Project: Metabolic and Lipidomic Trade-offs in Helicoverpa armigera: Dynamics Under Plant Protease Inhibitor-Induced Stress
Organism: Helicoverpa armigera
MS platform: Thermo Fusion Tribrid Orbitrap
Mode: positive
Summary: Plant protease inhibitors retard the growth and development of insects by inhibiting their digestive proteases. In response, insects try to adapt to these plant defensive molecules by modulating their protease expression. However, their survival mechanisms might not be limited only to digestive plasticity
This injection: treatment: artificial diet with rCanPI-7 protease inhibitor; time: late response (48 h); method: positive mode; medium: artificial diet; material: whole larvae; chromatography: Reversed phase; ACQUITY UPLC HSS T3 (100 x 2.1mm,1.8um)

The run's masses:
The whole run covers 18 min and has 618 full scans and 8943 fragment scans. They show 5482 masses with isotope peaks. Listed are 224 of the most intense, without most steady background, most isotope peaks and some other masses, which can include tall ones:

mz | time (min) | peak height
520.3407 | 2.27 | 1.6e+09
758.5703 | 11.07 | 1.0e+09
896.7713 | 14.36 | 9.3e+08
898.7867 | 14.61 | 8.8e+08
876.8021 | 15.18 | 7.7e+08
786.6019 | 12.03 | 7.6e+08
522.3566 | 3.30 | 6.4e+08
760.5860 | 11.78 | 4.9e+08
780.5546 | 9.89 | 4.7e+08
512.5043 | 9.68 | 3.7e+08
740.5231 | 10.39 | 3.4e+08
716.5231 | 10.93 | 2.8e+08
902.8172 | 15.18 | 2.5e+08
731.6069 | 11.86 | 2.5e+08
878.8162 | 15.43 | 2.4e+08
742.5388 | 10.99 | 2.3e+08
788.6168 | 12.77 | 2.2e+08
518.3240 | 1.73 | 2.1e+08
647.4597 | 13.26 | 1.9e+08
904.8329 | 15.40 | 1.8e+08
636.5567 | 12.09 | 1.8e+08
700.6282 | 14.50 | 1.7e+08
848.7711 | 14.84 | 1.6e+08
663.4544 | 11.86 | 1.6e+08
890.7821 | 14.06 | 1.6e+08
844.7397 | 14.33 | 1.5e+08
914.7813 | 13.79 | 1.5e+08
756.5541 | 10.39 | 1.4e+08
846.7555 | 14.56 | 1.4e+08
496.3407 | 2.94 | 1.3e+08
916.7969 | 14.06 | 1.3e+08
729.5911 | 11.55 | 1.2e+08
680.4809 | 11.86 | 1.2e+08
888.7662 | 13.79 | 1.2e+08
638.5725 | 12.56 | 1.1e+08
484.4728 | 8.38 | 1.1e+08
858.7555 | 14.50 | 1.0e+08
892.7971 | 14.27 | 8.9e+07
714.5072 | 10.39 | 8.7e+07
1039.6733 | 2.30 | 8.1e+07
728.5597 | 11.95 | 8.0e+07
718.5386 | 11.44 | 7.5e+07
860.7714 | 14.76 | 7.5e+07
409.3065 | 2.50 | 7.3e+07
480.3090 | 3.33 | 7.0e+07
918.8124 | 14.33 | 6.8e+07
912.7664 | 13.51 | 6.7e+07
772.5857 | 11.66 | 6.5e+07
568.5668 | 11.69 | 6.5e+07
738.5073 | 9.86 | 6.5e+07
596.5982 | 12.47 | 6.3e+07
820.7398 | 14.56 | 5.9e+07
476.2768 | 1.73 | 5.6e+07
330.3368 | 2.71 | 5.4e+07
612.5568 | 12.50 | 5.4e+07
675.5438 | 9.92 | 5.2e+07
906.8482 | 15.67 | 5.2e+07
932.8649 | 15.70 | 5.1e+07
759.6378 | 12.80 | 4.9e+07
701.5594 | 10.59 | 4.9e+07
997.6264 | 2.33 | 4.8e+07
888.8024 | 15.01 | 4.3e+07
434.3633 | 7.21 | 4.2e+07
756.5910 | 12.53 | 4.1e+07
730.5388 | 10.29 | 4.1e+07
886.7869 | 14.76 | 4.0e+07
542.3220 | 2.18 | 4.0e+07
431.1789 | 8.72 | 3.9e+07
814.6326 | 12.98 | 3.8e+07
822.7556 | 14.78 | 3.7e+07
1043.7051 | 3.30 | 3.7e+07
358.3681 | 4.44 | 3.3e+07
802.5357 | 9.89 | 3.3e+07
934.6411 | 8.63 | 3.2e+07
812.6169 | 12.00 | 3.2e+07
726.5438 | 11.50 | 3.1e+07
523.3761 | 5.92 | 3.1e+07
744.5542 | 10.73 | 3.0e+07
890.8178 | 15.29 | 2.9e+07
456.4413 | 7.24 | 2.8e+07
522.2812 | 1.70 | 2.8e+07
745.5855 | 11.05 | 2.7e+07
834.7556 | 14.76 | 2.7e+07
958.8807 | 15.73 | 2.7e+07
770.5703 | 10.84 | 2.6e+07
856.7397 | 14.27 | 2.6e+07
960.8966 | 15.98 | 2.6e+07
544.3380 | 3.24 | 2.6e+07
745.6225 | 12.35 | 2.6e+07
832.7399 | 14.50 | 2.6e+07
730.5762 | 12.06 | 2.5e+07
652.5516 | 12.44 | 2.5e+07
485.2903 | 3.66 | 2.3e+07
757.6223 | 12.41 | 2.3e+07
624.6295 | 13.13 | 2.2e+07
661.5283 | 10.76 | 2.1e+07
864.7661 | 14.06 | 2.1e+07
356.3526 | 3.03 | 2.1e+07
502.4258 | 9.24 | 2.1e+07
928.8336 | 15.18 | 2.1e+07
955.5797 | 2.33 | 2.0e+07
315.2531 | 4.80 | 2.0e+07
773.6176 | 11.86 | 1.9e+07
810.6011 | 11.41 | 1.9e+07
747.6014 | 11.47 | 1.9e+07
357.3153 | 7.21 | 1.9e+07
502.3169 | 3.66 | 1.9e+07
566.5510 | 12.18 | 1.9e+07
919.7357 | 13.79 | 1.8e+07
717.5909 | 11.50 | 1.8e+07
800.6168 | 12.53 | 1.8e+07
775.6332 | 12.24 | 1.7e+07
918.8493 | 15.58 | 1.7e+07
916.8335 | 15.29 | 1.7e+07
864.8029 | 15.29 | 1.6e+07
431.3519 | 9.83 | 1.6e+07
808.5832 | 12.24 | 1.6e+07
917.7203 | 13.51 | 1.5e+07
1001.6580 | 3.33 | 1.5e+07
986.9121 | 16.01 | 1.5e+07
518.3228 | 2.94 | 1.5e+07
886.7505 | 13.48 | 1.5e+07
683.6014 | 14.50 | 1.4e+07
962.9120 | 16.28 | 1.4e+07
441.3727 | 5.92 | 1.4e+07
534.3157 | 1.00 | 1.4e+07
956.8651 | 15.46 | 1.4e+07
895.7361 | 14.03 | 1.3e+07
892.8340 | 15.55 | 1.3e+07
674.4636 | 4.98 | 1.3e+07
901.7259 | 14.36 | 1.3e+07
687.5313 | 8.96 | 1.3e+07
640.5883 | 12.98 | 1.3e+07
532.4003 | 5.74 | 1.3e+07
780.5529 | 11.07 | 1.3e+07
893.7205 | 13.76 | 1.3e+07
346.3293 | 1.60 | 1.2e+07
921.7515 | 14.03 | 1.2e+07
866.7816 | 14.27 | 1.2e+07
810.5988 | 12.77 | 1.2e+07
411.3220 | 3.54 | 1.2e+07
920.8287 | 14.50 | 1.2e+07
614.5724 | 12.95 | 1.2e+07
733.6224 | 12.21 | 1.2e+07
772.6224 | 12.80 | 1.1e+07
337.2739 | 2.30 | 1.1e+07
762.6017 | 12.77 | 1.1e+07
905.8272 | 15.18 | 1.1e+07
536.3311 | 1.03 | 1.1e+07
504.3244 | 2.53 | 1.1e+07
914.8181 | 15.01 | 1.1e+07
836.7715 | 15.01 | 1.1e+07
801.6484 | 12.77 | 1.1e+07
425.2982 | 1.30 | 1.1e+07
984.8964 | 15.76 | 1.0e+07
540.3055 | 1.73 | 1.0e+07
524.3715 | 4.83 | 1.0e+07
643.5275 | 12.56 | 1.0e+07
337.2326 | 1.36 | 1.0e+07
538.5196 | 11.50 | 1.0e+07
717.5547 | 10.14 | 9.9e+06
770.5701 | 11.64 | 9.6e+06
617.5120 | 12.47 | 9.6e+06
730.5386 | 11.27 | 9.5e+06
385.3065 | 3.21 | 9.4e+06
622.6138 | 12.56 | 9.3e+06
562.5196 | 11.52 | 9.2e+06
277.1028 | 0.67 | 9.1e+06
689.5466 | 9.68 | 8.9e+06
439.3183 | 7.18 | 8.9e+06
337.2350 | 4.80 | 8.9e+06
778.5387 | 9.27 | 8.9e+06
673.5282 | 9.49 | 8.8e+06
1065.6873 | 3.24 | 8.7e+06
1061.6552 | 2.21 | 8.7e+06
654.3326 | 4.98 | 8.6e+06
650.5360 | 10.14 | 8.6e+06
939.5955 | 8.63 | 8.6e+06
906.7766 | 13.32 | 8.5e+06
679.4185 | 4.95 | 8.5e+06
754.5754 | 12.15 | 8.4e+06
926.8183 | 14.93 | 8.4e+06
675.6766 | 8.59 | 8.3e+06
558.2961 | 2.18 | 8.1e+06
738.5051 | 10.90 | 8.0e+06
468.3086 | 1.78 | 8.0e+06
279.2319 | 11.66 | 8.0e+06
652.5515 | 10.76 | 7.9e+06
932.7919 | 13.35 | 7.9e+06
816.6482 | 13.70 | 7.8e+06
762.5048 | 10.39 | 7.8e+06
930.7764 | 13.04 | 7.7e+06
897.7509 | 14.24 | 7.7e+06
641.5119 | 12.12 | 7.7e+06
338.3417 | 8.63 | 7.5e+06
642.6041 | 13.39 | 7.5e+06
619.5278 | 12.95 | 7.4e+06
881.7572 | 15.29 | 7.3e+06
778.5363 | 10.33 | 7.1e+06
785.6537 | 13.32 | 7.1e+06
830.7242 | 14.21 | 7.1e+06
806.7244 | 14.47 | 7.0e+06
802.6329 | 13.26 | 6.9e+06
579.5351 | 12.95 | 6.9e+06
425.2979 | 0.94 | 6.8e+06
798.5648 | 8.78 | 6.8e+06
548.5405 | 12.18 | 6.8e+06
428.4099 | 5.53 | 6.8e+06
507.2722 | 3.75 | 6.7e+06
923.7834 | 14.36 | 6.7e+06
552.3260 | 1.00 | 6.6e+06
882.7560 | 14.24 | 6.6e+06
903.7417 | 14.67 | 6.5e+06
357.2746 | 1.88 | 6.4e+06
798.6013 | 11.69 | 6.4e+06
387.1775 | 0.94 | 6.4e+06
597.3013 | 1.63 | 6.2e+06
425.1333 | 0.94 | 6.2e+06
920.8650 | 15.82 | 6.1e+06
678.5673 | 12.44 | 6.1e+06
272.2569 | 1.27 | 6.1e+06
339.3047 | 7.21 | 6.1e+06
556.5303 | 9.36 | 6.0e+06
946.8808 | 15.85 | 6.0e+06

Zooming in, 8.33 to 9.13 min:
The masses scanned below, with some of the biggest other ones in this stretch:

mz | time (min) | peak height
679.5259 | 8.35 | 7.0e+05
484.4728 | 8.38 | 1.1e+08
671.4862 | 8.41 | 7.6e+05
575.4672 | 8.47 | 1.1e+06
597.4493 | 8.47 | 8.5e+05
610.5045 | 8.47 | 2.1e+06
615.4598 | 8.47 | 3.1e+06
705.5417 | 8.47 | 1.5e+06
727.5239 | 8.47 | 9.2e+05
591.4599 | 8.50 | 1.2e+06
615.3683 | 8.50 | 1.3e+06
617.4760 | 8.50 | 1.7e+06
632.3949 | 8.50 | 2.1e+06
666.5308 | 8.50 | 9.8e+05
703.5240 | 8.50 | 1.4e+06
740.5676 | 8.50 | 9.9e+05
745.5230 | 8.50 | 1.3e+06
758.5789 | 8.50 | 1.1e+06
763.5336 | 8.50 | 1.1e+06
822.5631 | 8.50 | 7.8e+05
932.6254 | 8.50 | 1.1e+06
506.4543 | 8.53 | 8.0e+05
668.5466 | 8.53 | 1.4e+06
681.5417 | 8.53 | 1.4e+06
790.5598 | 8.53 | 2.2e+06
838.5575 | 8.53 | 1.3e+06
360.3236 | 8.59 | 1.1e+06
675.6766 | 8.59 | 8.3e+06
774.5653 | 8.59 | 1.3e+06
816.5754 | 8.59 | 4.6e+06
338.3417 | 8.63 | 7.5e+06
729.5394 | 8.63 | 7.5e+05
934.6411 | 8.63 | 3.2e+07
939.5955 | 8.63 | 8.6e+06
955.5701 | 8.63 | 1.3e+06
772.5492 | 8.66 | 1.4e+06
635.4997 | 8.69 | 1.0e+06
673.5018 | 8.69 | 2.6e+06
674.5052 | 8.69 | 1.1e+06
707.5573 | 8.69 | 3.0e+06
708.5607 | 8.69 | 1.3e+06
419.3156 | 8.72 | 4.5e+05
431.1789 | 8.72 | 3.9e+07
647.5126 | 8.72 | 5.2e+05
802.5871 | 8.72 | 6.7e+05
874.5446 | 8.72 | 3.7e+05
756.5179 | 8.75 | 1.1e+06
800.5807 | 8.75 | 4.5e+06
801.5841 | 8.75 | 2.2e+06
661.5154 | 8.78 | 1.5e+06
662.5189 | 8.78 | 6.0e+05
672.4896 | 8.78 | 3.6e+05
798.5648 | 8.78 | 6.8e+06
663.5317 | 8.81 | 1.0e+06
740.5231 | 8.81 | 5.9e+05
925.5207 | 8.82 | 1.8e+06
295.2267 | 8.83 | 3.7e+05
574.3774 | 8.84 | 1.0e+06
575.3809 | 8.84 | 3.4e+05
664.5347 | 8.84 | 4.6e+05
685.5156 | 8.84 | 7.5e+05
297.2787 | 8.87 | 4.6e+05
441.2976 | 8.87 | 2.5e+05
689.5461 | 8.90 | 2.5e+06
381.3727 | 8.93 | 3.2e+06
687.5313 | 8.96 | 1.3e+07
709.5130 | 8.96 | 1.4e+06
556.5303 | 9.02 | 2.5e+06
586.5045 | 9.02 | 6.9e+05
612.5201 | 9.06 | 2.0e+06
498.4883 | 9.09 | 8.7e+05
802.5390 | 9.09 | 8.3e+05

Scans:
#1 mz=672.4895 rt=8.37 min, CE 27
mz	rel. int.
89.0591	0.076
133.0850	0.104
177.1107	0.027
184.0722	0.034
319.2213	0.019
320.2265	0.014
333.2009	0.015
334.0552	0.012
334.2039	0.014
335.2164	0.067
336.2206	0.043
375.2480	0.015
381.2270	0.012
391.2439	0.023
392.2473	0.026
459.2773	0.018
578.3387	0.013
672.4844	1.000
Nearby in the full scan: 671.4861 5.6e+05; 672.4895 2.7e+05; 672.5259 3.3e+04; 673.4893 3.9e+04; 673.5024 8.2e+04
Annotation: Small ions: 133.0850 C6H13O3+, 89.0591 C4H9O2+. Often a marker: 133.0850 (polyethylene glycol unit), 89.0591 (polyethylene glycol unit); isomers are possible. Formula: undetermined. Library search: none.

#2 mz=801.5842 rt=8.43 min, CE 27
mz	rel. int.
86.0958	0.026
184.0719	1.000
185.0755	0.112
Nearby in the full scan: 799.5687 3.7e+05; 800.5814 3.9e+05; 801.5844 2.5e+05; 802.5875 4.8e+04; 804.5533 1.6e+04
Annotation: Probably PC 36:3;O, C44H82NO9P, as [M+H]+. What was isolated is the M+1 isotope of that ion.

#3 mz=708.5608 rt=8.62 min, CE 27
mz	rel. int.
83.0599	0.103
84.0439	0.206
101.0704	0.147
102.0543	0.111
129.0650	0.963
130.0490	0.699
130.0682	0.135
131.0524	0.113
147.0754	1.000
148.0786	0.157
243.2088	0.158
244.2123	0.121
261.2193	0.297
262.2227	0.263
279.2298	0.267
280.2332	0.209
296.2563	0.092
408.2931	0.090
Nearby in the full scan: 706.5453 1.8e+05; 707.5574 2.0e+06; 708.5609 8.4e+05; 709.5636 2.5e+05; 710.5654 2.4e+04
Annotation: Small ions: 147.0754 C5H11N2O3+, 130.0490 C5H8NO3+, 129.0650 C5H9N2O2+, 102.0543 C4H8NO2+, 101.0704 C4H9N2O+, 84.0439 C4H6NO+, 83.0599 C4H7N2+. Often a marker: 84.0439 (glutamate or glutamine fragment); isomers are possible. Formula: undetermined. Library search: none.

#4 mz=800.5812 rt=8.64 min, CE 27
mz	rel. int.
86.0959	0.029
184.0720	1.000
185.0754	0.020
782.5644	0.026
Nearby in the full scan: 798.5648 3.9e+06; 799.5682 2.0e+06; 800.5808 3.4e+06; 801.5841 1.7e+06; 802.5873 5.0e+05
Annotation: Tentative composition C44H83NO9P+. Class: Glycerophospholipids.
Assigned peaks:
- m/z 184.0720 C5H15NO4P+

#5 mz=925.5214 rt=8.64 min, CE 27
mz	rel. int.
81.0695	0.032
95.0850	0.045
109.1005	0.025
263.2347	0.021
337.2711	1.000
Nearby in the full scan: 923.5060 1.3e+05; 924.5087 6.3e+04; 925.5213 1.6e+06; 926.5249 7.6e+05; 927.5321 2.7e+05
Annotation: Likely DLCL 36:4, CCCCCC=CC=CCCCCCCCCC(=O)OCC(O)COP(=O)(O)OCC(O)COP(=O)(O)OCC(O)COC(=O)CCCCCCCCC=CC=CCCCCC or a close isomer (C45H82O15P2, [M+H]+). Class: Glycerophospholipids.
Ranked candidates for C45H82O15P2 [M+H]+:
- DLCL 36:4, CCCCCC=CC=CCCCCCCCCC(=O)OCC(O)COP(=O)(O)OCC(O)COP(=O)(O)OCC(O)COC(=O)CCCCCCCCC=CC=CCCCCC: 0.40
- not listed: 0.60
Assigned peaks:
- m/z 95.0850 C7H11+
- m/z 337.2711 C21H37O3+

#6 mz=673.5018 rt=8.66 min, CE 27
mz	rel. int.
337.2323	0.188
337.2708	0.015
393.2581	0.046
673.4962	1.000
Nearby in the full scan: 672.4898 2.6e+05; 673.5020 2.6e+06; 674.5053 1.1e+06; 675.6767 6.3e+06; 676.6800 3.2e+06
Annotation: Likely formula C39H70O7 ([M+Na]+, ion C39H70NaO7+).
Assigned peaks:
- m/z 337.2323 C18H34NaO4+
- m/z 337.2708 C21H37O3+
- m/z 393.2581 C21H38NaO5+
- m/z 673.4962 precursor

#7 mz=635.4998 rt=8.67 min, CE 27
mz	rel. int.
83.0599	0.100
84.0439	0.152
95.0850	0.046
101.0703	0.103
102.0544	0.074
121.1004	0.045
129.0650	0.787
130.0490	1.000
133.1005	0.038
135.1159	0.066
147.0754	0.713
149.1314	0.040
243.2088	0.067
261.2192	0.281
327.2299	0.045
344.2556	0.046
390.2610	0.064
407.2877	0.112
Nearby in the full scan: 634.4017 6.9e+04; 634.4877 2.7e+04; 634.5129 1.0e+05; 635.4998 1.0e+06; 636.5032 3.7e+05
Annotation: Likely formula C37H66N2O6 ([M+H]+, ion C37H67N2O6+). Class: Carboxylic acids and derivatives.
Ranked candidates for C37H66N2O6 [M+H]+:
- CCCCCC=CCC=CC(CCCCCCC(=O)NC(CCC(N)=O)C(=O)O)OC(=O)CCCCCCCCCCCCC (in silico): 0.17
- CCC=CCC=CC(CCCCCCCCCC(=O)NC(CCC(N)=O)C(=O)O)OC(=O)CCCCCCCCCCCCC (in silico): 0.05
- not listed: 0.78
Assigned peaks:
- m/z 83.0599 C4H7N2+
- m/z 84.0439 C4H6NO+
- m/z 95.0850 C7H11+
- m/z 101.0703 C4H9N2O+
- m/z 102.0544 C4H8NO2+
- m/z 121.1004 C9H13+
- m/z 129.0650 C5H9N2O2+
- m/z 130.0490 C5H8NO3+
- m/z 135.1159 C10H15+
- m/z 147.0754 C5H11N2O3+
- m/z 149.1314 C11H17+
- m/z 243.2088 C18H27+
- m/z 261.2192 C18H29O+
- m/z 327.2299 C22H31O2+
- m/z 344.2556 C22H34NO2+
- m/z 390.2610 C23H36NO4+
- m/z 407.2877 C23H39N2O4+

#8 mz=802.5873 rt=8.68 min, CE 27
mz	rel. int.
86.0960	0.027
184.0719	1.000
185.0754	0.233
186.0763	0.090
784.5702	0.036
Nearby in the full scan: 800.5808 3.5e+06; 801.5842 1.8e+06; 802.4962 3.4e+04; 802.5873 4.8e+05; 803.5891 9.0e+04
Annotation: Probably PC 36:3;O, C44H82NO9P, as [M+H]+. What was isolated is the M+2 isotope of that ion.

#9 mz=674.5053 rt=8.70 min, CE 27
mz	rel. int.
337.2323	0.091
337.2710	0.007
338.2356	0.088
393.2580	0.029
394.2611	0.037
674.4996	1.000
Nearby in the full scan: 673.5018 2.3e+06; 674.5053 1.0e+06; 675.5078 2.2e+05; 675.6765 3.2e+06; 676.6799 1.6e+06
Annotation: Tentative composition C39H70NaO7+. What was isolated is the M+1 isotope of that ion.

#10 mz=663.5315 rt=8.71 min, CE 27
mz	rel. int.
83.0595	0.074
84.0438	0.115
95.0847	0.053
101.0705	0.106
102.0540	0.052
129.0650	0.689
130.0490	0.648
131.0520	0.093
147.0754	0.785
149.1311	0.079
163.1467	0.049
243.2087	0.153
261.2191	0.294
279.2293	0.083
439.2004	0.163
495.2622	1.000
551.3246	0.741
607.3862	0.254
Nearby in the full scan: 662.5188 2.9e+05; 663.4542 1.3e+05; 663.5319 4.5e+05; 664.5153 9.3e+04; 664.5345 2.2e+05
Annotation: Likely formula C39H70N2O6 ([M+H]+, ion C39H71N2O6+). Class: Carboxylic acids and derivatives. This scan alone may not settle the call.
Ranked candidates for C39H70N2O6 [M+H]+:
- CCCCCC=CCC=CC(CCCCCCC(=O)NC(CCC(N)=O)C(=O)O)OC(=O)CCCCCCCCCCCCCCC (in silico): 0.15
- not listed: 0.85
Assigned peaks:
- m/z 83.0595 C4H7N2+
- m/z 84.0438 C4H6NO+
- m/z 95.0847 C7H11+
- m/z 101.0705 C4H9N2O+
- m/z 102.0540 C4H8NO2+
- m/z 129.0650 C5H9N2O2+
- m/z 130.0490 C5H8NO3+
- m/z 147.0754 C5H11N2O3+
- m/z 149.1311 C11H17+
- m/z 163.1467 C12H19+
- m/z 243.2087 C18H27+
- m/z 261.2191 C18H29O+
- m/z 279.2293 C18H31O2+

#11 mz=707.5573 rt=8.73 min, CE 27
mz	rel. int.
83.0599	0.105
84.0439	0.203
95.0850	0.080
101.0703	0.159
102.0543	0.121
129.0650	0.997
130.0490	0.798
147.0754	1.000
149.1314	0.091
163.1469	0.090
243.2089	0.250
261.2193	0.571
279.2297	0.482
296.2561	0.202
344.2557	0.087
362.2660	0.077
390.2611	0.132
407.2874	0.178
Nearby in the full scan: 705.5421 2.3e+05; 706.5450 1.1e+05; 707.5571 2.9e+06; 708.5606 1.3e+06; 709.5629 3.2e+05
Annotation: Tentative composition C41H75N2O7+.
Assigned peaks:
- m/z 83.0599 C4H7N2+
- m/z 84.0439 C4H6NO+
- m/z 95.0850 C7H11+
- m/z 101.0703 C4H9N2O+
- m/z 102.0543 C4H8NO2+
- m/z 129.0650 C5H9N2O2+
- m/z 130.0490 C5H8NO3+
- m/z 147.0754 C5H11N2O3+
- m/z 149.1314 C11H17+
- m/z 163.1469 C12H19+
- m/z 243.2089 C18H27+
- m/z 261.2193 C18H29O+
- m/z 279.2297 C18H31O2+
- m/z 296.2561 C18H34NO2+
- m/z 344.2557 C22H34NO2+
- m/z 362.2660 C22H36NO3+
- m/z 390.2611 C23H36NO4+
- m/z 407.2874 C23H39N2O4+

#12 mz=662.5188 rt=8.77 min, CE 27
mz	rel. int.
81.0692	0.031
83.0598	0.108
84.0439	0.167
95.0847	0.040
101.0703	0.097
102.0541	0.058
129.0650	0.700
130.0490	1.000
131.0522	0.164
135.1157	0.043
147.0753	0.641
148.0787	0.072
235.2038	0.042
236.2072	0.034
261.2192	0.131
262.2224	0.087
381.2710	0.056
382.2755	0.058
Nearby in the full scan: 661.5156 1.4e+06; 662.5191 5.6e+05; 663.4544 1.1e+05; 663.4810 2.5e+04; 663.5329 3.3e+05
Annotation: Likely formula C39H68N2O6 ([M+H]+, ion C39H69N2O6+). What was isolated is the M+1 isotope of that ion.

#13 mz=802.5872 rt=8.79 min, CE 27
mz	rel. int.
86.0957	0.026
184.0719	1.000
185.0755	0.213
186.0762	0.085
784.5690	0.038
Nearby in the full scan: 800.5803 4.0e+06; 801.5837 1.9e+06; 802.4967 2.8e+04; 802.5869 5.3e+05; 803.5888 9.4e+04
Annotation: Tentative composition C44H83NO9P+. Class: Glycerophospholipids. What was isolated is the M+2 isotope of that ion.

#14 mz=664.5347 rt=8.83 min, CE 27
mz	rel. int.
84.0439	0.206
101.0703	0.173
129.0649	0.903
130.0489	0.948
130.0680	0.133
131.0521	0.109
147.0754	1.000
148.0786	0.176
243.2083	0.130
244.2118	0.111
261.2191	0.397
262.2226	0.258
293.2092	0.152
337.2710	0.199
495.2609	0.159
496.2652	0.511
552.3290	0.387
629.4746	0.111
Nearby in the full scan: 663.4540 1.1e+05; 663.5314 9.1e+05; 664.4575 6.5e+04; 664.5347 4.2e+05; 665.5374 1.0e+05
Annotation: Likely formula C39H70N2O6 ([M+H]+, ion C39H71N2O6+). Class: Carboxylic acids and derivatives. What was isolated is the M+1 isotope of that ion.

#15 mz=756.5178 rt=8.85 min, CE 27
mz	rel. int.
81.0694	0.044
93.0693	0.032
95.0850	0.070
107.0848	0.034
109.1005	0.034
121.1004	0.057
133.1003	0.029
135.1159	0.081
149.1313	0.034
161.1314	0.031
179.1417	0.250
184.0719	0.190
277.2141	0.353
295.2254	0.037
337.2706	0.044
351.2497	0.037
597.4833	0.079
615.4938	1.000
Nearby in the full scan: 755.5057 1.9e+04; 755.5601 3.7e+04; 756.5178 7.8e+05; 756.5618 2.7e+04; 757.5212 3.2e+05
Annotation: Composition C41H75NO9P+; not identified further. Class: Glycerophospholipids.
Assigned peaks:
- m/z 81.0694 C6H9+
- m/z 95.0850 C7H11+
- m/z 121.1004 C9H13+
- m/z 135.1159 C10H15+
- m/z 179.1417 C12H19O+
- m/z 184.0719 C5H15NO4P+
- m/z 277.2141 C18H29O2+
- m/z 337.2706 C21H37O3+
- m/z 615.4938 C39H67O5+

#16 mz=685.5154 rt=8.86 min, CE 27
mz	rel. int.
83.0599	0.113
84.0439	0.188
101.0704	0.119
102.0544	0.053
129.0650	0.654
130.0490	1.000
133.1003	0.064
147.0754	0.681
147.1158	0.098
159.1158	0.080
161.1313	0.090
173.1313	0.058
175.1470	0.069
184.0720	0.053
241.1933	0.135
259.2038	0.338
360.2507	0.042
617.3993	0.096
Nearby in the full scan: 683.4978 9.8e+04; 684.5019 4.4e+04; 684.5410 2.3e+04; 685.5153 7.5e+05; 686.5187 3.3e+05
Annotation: Elutes with scan 10, and together they fit one molecule, C39H70N2O6, as [M+H]+ there and [M+Na]+ here. From this scan alone: Likely formula C41H68N2O6 ([M+H]+, ion C41H69N2O6+). Class: Carboxylic acids and derivatives.
Assigned peaks:
- m/z 83.0599 C4H7N2+
- m/z 84.0439 C4H6NO+
- m/z 101.0704 C4H9N2O+
- m/z 102.0544 C4H8NO2+
- m/z 129.0650 C5H9N2O2+
- m/z 130.0490 C5H8NO3+
- m/z 133.1003 C10H13+
- m/z 147.0754 C5H11N2O3+
- m/z 147.1158 C11H15+
- m/z 159.1158 C12H15+
- m/z 161.1313 C12H17+
- m/z 173.1313 C13H17+
- m/z 175.1470 C13H19+
- m/z 241.1933 C18H25+
- m/z 259.2038 C18H27O+
- m/z 360.2507 C22H34NO3+

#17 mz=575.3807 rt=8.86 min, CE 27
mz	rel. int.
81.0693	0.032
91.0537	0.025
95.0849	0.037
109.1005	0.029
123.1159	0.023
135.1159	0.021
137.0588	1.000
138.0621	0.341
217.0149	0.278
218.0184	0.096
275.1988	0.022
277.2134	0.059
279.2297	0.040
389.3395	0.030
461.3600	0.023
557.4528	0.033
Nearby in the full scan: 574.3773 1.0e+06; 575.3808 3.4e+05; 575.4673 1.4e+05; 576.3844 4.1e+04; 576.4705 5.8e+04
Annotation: Likely formula C30H52O7S ([M+NH4]+, ion C30H56NO7S+). What was isolated is the M+1 isotope of that ion.

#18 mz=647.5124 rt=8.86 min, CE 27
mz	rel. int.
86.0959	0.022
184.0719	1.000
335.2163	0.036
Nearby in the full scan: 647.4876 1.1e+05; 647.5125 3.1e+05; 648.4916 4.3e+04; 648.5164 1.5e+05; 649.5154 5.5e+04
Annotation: Fragments are those of a sphingomyelin. Mass fits SM 30:1;O2, C35H71N2O6P, as [M+H]+.
Assigned peaks:
- m/z 184.0719 C5H15NO4P+

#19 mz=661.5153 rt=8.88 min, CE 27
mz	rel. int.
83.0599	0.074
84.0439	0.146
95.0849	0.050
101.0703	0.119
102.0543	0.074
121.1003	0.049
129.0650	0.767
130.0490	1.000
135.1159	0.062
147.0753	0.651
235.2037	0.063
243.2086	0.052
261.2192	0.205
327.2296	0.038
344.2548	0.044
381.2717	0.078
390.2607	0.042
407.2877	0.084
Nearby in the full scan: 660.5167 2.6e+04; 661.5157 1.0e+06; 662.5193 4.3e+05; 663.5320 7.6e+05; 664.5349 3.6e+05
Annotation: Likely formula C39H68N2O6 ([M+H]+, ion C39H69N2O6+).
Ranked candidates for C39H68N2O6 [M+H]+:
- CCCCCC=CCC=CCCCCCCCC(=O)OC(C=CCCCCCC)CCCCCCC(=O)NC(CCC(N)=O)C(=O)O (in silico): 0.09
- CCCCCC=CCC=CC(CCCCCCC(=O)NC(CCC(N)=O)C(=O)O)OC(=O)CCCCCCCC=CCCCCCC (in silico): 0.06
- not listed: 0.85
Assigned peaks:
- m/z 83.0599 C4H7N2+
- m/z 84.0439 C4H6NO+
- m/z 95.0849 C7H11+
- m/z 101.0703 C4H9N2O+
- m/z 102.0543 C4H8NO2+
- m/z 121.1003 C9H13+
- m/z 129.0650 C5H9N2O2+
- m/z 130.0490 C5H8NO3+
- m/z 135.1159 C10H15+
- m/z 147.0753 C5H11N2O3+
- m/z 235.2037 C16H27O+
- m/z 243.2086 C18H27+
- m/z 261.2192 C18H29O+
- m/z 381.2717 C21H37N2O4+
- m/z 390.2607 C23H36NO4+
- m/z 407.2877 C23H39N2O4+

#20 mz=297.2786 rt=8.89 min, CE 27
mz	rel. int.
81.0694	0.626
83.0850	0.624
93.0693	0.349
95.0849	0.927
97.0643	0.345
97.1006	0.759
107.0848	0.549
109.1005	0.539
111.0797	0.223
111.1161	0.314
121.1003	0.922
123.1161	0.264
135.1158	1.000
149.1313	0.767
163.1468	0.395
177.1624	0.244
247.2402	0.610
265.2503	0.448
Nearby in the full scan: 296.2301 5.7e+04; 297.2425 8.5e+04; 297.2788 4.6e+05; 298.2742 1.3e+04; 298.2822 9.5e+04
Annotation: Likely formula C19H36O2 ([M+H]+, ion C19H37O2+). Class: Fatty Acyls.
Assigned peaks:
- m/z 81.0694 C6H9+
- m/z 83.0850 C6H11+
- m/z 93.0693 C7H9+
- m/z 95.0849 C7H11+
- m/z 97.0643 C6H9O+
- m/z 97.1006 C7H13+
- m/z 107.0848 C8H11+
- m/z 109.1005 C8H13+
- m/z 111.0797 C7H11O+
- m/z 111.1161 C8H15+
- m/z 121.1003 C9H13+
- m/z 123.1161 C9H15+
- m/z 135.1158 C10H15+
- m/z 149.1313 C11H17+
- m/z 163.1468 C12H19+
- m/z 247.2402 C18H31+
- m/z 265.2503 C18H33O+

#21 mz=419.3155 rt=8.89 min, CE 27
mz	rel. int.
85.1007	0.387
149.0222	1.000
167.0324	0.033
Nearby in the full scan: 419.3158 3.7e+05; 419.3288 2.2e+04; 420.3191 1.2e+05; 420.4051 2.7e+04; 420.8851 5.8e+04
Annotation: Tentatively Diisononyl phthalate, CC(C)CCCCCCOC(=O)c1ccccc1C(=O)OCCCCCCC(C)C or a related isomer (C26H42O4, [M+H]+). Class: Benzene and substituted derivatives.
Assigned peaks:
- m/z 85.1007 C6H13+
- m/z 149.0222 C8H5O3+

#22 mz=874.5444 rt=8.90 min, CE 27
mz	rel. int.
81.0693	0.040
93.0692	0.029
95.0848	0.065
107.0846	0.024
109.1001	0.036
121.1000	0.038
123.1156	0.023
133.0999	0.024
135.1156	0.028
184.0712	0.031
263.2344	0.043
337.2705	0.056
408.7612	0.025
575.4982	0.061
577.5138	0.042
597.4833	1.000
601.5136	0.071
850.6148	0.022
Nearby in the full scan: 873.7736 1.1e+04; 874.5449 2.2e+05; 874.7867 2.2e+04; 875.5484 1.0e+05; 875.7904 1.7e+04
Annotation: PI 36:5, C45H77O13P, [M+NH4]+; phosphatidylinositol by its class-specific fragments.
Assigned peaks:
- m/z 81.0693 C6H9+
- m/z 95.0848 C7H11+
- m/z 263.2344 C18H31O+
- m/z 337.2705 C21H37O3+
- m/z 575.4982 C37H67O4+
- m/z 577.5138 C37H69O4+
- m/z 601.5136 C39H69O4+

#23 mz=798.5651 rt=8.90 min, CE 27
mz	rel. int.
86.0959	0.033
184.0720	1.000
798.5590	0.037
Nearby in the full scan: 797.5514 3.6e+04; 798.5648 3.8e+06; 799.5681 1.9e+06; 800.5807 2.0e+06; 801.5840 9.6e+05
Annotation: Lipid PC 36:4;O (C44H80NO9P, [M+H]+); chains and positions are not fixed.
Assigned peaks:
- m/z 184.0720 C5H15NO4P+
- m/z 798.5590 precursor

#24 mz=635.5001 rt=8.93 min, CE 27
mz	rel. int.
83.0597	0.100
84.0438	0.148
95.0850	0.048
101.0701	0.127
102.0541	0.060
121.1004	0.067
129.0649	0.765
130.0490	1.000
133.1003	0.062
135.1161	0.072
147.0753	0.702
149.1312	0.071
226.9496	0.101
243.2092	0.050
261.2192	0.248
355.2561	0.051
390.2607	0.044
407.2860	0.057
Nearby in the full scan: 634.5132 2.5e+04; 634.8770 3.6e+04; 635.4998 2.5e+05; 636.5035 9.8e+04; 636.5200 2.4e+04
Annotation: Likely formula C37H66N2O6 ([M+H]+, ion C37H67N2O6+). Class: Carboxylic acids and derivatives.
Ranked candidates for C37H66N2O6 [M+H]+:
- CCCCCC=CCC=CC(CCCCCCC(=O)NC(CCC(N)=O)C(=O)O)OC(=O)CCCCCCCCCCCCC (in silico): 0.17
- CCC=CCC=CC(CCCCCCCCCC(=O)NC(CCC(N)=O)C(=O)O)OC(=O)CCCCCCCCCCCCC (in silico): 0.05
- not listed: 0.78
Assigned peaks:
- m/z 83.0597 C4H7N2+
- m/z 84.0438 C4H6NO+
- m/z 95.0850 C7H11+
- m/z 101.0701 C4H9N2O+
- m/z 102.0541 C4H8NO2+
- m/z 121.1004 C9H13+
- m/z 129.0649 C5H9N2O2+
- m/z 130.0490 C5H8NO3+
- m/z 133.1003 C10H13+
- m/z 135.1161 C10H15+
- m/z 147.0753 C5H11N2O3+
- m/z 149.1312 C11H17+
- m/z 243.2092 C18H27+
- m/z 261.2192 C18H29O+
- m/z 355.2561 C19H35N2O4+
- m/z 390.2607 C23H36NO4+

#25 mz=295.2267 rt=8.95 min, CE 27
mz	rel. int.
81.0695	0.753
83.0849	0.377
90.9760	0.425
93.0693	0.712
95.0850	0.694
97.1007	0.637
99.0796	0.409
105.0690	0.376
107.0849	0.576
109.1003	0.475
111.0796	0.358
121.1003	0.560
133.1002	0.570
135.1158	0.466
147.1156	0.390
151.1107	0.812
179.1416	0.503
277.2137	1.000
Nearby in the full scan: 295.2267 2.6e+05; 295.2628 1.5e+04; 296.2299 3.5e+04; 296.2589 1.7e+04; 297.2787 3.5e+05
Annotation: Composition C18H31O3+; not identified further.
Assigned peaks:
- m/z 81.0695 C6H9+
- m/z 83.0849 C6H11+
- m/z 93.0693 C7H9+
- m/z 95.0850 C7H11+
- m/z 97.1007 C7H13+
- m/z 99.0796 C6H11O+
- m/z 105.0690 C8H9+
- m/z 107.0849 C8H11+
- m/z 109.1003 C8H13+
- m/z 111.0796 C7H11O+
- m/z 121.1003 C9H13+
- m/z 133.1002 C10H13+
- m/z 135.1158 C10H15+
- m/z 147.1156 C11H15+
- m/z 151.1107 C10H15O+
- m/z 179.1416 C12H19O+
- m/z 277.2137 C18H29O2+

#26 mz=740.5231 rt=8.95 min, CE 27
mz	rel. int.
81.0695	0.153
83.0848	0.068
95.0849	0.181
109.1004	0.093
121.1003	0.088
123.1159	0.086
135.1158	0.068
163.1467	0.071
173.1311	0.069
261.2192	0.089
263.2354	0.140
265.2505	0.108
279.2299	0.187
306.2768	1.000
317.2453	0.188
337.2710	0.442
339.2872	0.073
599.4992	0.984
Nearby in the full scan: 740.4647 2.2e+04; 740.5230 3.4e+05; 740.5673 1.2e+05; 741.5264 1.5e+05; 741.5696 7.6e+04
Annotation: Composition C41H75NO8P+; not identified further. Class: Glycerophospholipids.
Assigned peaks:
- m/z 81.0695 C6H9+
- m/z 83.0848 C6H11+
- m/z 95.0849 C7H11+
- m/z 109.1004 C8H13+
- m/z 121.1003 C9H13+
- m/z 123.1159 C9H15+
- m/z 135.1158 C10H15+
- m/z 163.1467 C12H19+
- m/z 173.1311 C13H17+
- m/z 261.2192 C18H29O+
- m/z 263.2354 C18H31O+
- m/z 265.2505 C18H33O+
- m/z 279.2299 C18H31O2+
- m/z 306.2768 C20H36NO+
- m/z 317.2453 C21H33O2+
- m/z 337.2710 C21H37O3+
- m/z 339.2872 C21H39O3+
- m/z 599.4992 C39H67O4+

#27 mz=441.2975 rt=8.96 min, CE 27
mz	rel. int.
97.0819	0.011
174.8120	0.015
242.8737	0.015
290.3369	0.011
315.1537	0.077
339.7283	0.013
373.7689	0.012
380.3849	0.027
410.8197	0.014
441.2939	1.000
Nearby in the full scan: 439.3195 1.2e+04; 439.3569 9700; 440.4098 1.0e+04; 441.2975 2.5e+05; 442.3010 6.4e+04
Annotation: Tentative composition C26H42NaO4+.

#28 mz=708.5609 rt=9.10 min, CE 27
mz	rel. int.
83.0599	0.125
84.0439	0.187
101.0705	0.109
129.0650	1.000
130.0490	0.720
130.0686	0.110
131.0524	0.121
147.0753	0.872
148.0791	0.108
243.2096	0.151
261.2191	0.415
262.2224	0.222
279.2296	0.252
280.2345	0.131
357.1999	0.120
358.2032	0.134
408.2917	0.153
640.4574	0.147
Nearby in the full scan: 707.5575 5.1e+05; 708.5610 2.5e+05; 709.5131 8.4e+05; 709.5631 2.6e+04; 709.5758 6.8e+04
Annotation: Small ions: 147.0753 C5H11N2O3+, 130.0490 C5H8NO3+, 129.0650 C5H9N2O2+, 101.0705 C4H9N2O+, 84.0439 C4H6NO+, 83.0599 C4H7N2+. Often a marker: 84.0439 (glutamate or glutamine fragment); isomers are possible. Formula: undetermined. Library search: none.

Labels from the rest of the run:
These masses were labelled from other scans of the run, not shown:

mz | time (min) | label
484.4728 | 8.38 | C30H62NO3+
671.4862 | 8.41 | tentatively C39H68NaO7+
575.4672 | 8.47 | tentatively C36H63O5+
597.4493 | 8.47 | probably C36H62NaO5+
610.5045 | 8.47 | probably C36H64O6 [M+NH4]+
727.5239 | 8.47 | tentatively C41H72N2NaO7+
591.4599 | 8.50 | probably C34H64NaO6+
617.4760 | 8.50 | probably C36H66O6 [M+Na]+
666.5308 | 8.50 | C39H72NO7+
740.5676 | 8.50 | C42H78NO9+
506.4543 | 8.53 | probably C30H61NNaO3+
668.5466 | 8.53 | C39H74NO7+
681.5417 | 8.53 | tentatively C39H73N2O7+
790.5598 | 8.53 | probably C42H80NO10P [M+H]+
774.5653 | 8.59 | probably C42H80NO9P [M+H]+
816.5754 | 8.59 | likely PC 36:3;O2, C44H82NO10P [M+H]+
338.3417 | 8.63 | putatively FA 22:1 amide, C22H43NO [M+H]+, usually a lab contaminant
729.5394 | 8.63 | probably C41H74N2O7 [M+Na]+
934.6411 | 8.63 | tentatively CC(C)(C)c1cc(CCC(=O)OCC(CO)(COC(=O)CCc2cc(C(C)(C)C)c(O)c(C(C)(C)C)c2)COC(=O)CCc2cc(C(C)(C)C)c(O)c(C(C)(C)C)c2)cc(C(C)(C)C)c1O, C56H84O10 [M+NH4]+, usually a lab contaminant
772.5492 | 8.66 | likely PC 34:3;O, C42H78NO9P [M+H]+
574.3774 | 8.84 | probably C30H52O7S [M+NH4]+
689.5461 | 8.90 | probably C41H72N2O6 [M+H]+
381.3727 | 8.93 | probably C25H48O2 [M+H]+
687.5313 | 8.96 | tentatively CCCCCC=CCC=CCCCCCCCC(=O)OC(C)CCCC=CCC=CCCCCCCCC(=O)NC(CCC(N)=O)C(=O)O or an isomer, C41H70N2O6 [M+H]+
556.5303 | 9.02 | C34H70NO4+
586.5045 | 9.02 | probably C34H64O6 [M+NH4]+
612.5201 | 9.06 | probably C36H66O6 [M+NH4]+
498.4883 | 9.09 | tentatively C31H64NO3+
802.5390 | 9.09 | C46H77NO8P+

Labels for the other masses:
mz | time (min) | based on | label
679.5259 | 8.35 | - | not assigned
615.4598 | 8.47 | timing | probably [M+Na]+ of the molecule that gives 610.5045 (C36H64O6)
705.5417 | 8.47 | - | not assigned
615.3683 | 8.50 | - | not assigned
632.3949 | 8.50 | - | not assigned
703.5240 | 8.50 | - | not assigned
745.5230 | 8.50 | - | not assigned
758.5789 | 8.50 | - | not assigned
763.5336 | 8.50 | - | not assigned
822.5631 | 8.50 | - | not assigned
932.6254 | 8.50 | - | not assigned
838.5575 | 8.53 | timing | probably [M+Na]+ of the molecule that gives 816.5754 (likely PC 36:3;O2)
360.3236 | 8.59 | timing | probably [M+Na]+ of the molecule that gives 338.3417 (putatively FA 22:1 amide), usually a lab contaminant
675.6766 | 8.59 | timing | probably [2M+H]+ of the molecule that gives 338.3417 (putatively FA 22:1 amide), usually a lab contaminant
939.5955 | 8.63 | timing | probably [M+Na]+ of the molecule that gives 934.6411 (C56H84O10), usually a lab contaminant
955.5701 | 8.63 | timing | probably [M+K]+ of the molecule that gives 934.6411 (C56H84O10), usually a lab contaminant
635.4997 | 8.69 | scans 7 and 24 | probably C37H66N2O6 [M+H]+
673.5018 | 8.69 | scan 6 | probably C39H70O7 [M+Na]+
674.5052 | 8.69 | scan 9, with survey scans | probably an isotope peak of 673.5018
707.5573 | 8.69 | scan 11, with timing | probably [M+H]+ of the molecule that gives 729.5394 (C41H74N2O7)
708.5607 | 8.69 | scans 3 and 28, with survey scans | probably an isotope peak of 707.5573
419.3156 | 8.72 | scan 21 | tentatively Diisononyl phthalate or an isomer, C26H42O4 [M+H]+, usually a lab contaminant
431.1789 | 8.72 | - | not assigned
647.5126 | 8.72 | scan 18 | SM 30:1;O2, C35H71N2O6P [M+H]+
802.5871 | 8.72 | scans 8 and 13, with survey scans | probably an isotope peak of 800.5807
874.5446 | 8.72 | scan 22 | PI 36:5, C45H77O13P [M+NH4]+
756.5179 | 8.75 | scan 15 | C41H75NO9P+
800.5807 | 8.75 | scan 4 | tentatively C44H83NO9P+
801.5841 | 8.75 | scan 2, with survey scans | probably an isotope peak of 800.5807
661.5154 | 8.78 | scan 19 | probably C39H68N2O6 [M+H]+
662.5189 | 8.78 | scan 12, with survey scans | probably an isotope peak of 661.5154
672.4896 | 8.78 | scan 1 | not assigned
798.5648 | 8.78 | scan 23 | PC 36:4;O, C44H80NO9P [M+H]+
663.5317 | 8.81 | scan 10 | probably C39H70N2O6 [M+H]+
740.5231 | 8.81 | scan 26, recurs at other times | C41H75NO8P+ (perhaps background, or a peak's tail)
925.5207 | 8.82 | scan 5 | likely DLCL 36:4 or an isomer, C45H82O15P2 [M+H]+
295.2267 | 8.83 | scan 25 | C18H31O3+
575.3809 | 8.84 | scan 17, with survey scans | probably an isotope peak of 574.3774
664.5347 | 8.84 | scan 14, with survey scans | probably an isotope peak of 663.5317
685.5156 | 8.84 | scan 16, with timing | probably C41H68N2O6 [M+H]+, though it may just be [M+Na]+ of the molecule that gives 663.5317 (C39H70N2O6)
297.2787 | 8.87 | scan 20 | probably C19H36O2 [M+H]+
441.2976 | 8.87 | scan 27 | tentatively C26H42NaO4+
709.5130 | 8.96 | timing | probably [M+Na]+ of the molecule that gives 687.5313 (C41H70N2O6)

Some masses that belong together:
- At 8.47 min, 2 masses probably come from one molecule, C36H64O6: 610.5045 [M+NH4]+ and 615.4598 [M+Na]+.
- At 8.59 min, 2 masses probably come from one molecule, likely PC 36:3;O2 (C44H82NO10P): 816.5754 [M+H]+ and 838.5575 [M+Na]+.
- At 8.63 min, 3 masses probably come from one molecule, putatively FA 22:1 amide (C22H43NO), usually a lab contaminant: 338.3417 [M+H]+, 360.3236 [M+Na]+ and 675.6766 [2M+H]+.
- At 8.63 min, 3 masses probably come from one molecule, tentatively CC(C)(C)c1cc(CCC(=O)OCC(CO)(COC(=O)CCc2cc(C(C)(C)C)c(O)c(C(C)(C)C)c2)COC(=O)CCc2cc(C(C)(C)C)c(O)c(C(C)(C)C)c2)cc(C(C)(C)C)c1O (C56H84O10), usually a lab contaminant: 934.6411 [M+NH4]+, 939.5955 [M+Na]+ and 955.5701 [M+K]+.
- At 8.63 min, 2 masses probably come from one molecule, C41H74N2O7: 729.5394 [M+Na]+ and 707.5573 [M+H]+.
- At 8.96 min, 2 masses probably come from one molecule, tentatively CCCCCC=CCC=CCCCCCCCC(=O)OC(C)CCCC=CCC=CCCCCCCCC(=O)NC(CCC(N)=O)C(=O)O or an isomer (C41H70N2O6): 687.5313 [M+H]+ and 709.5130 [M+Na]+.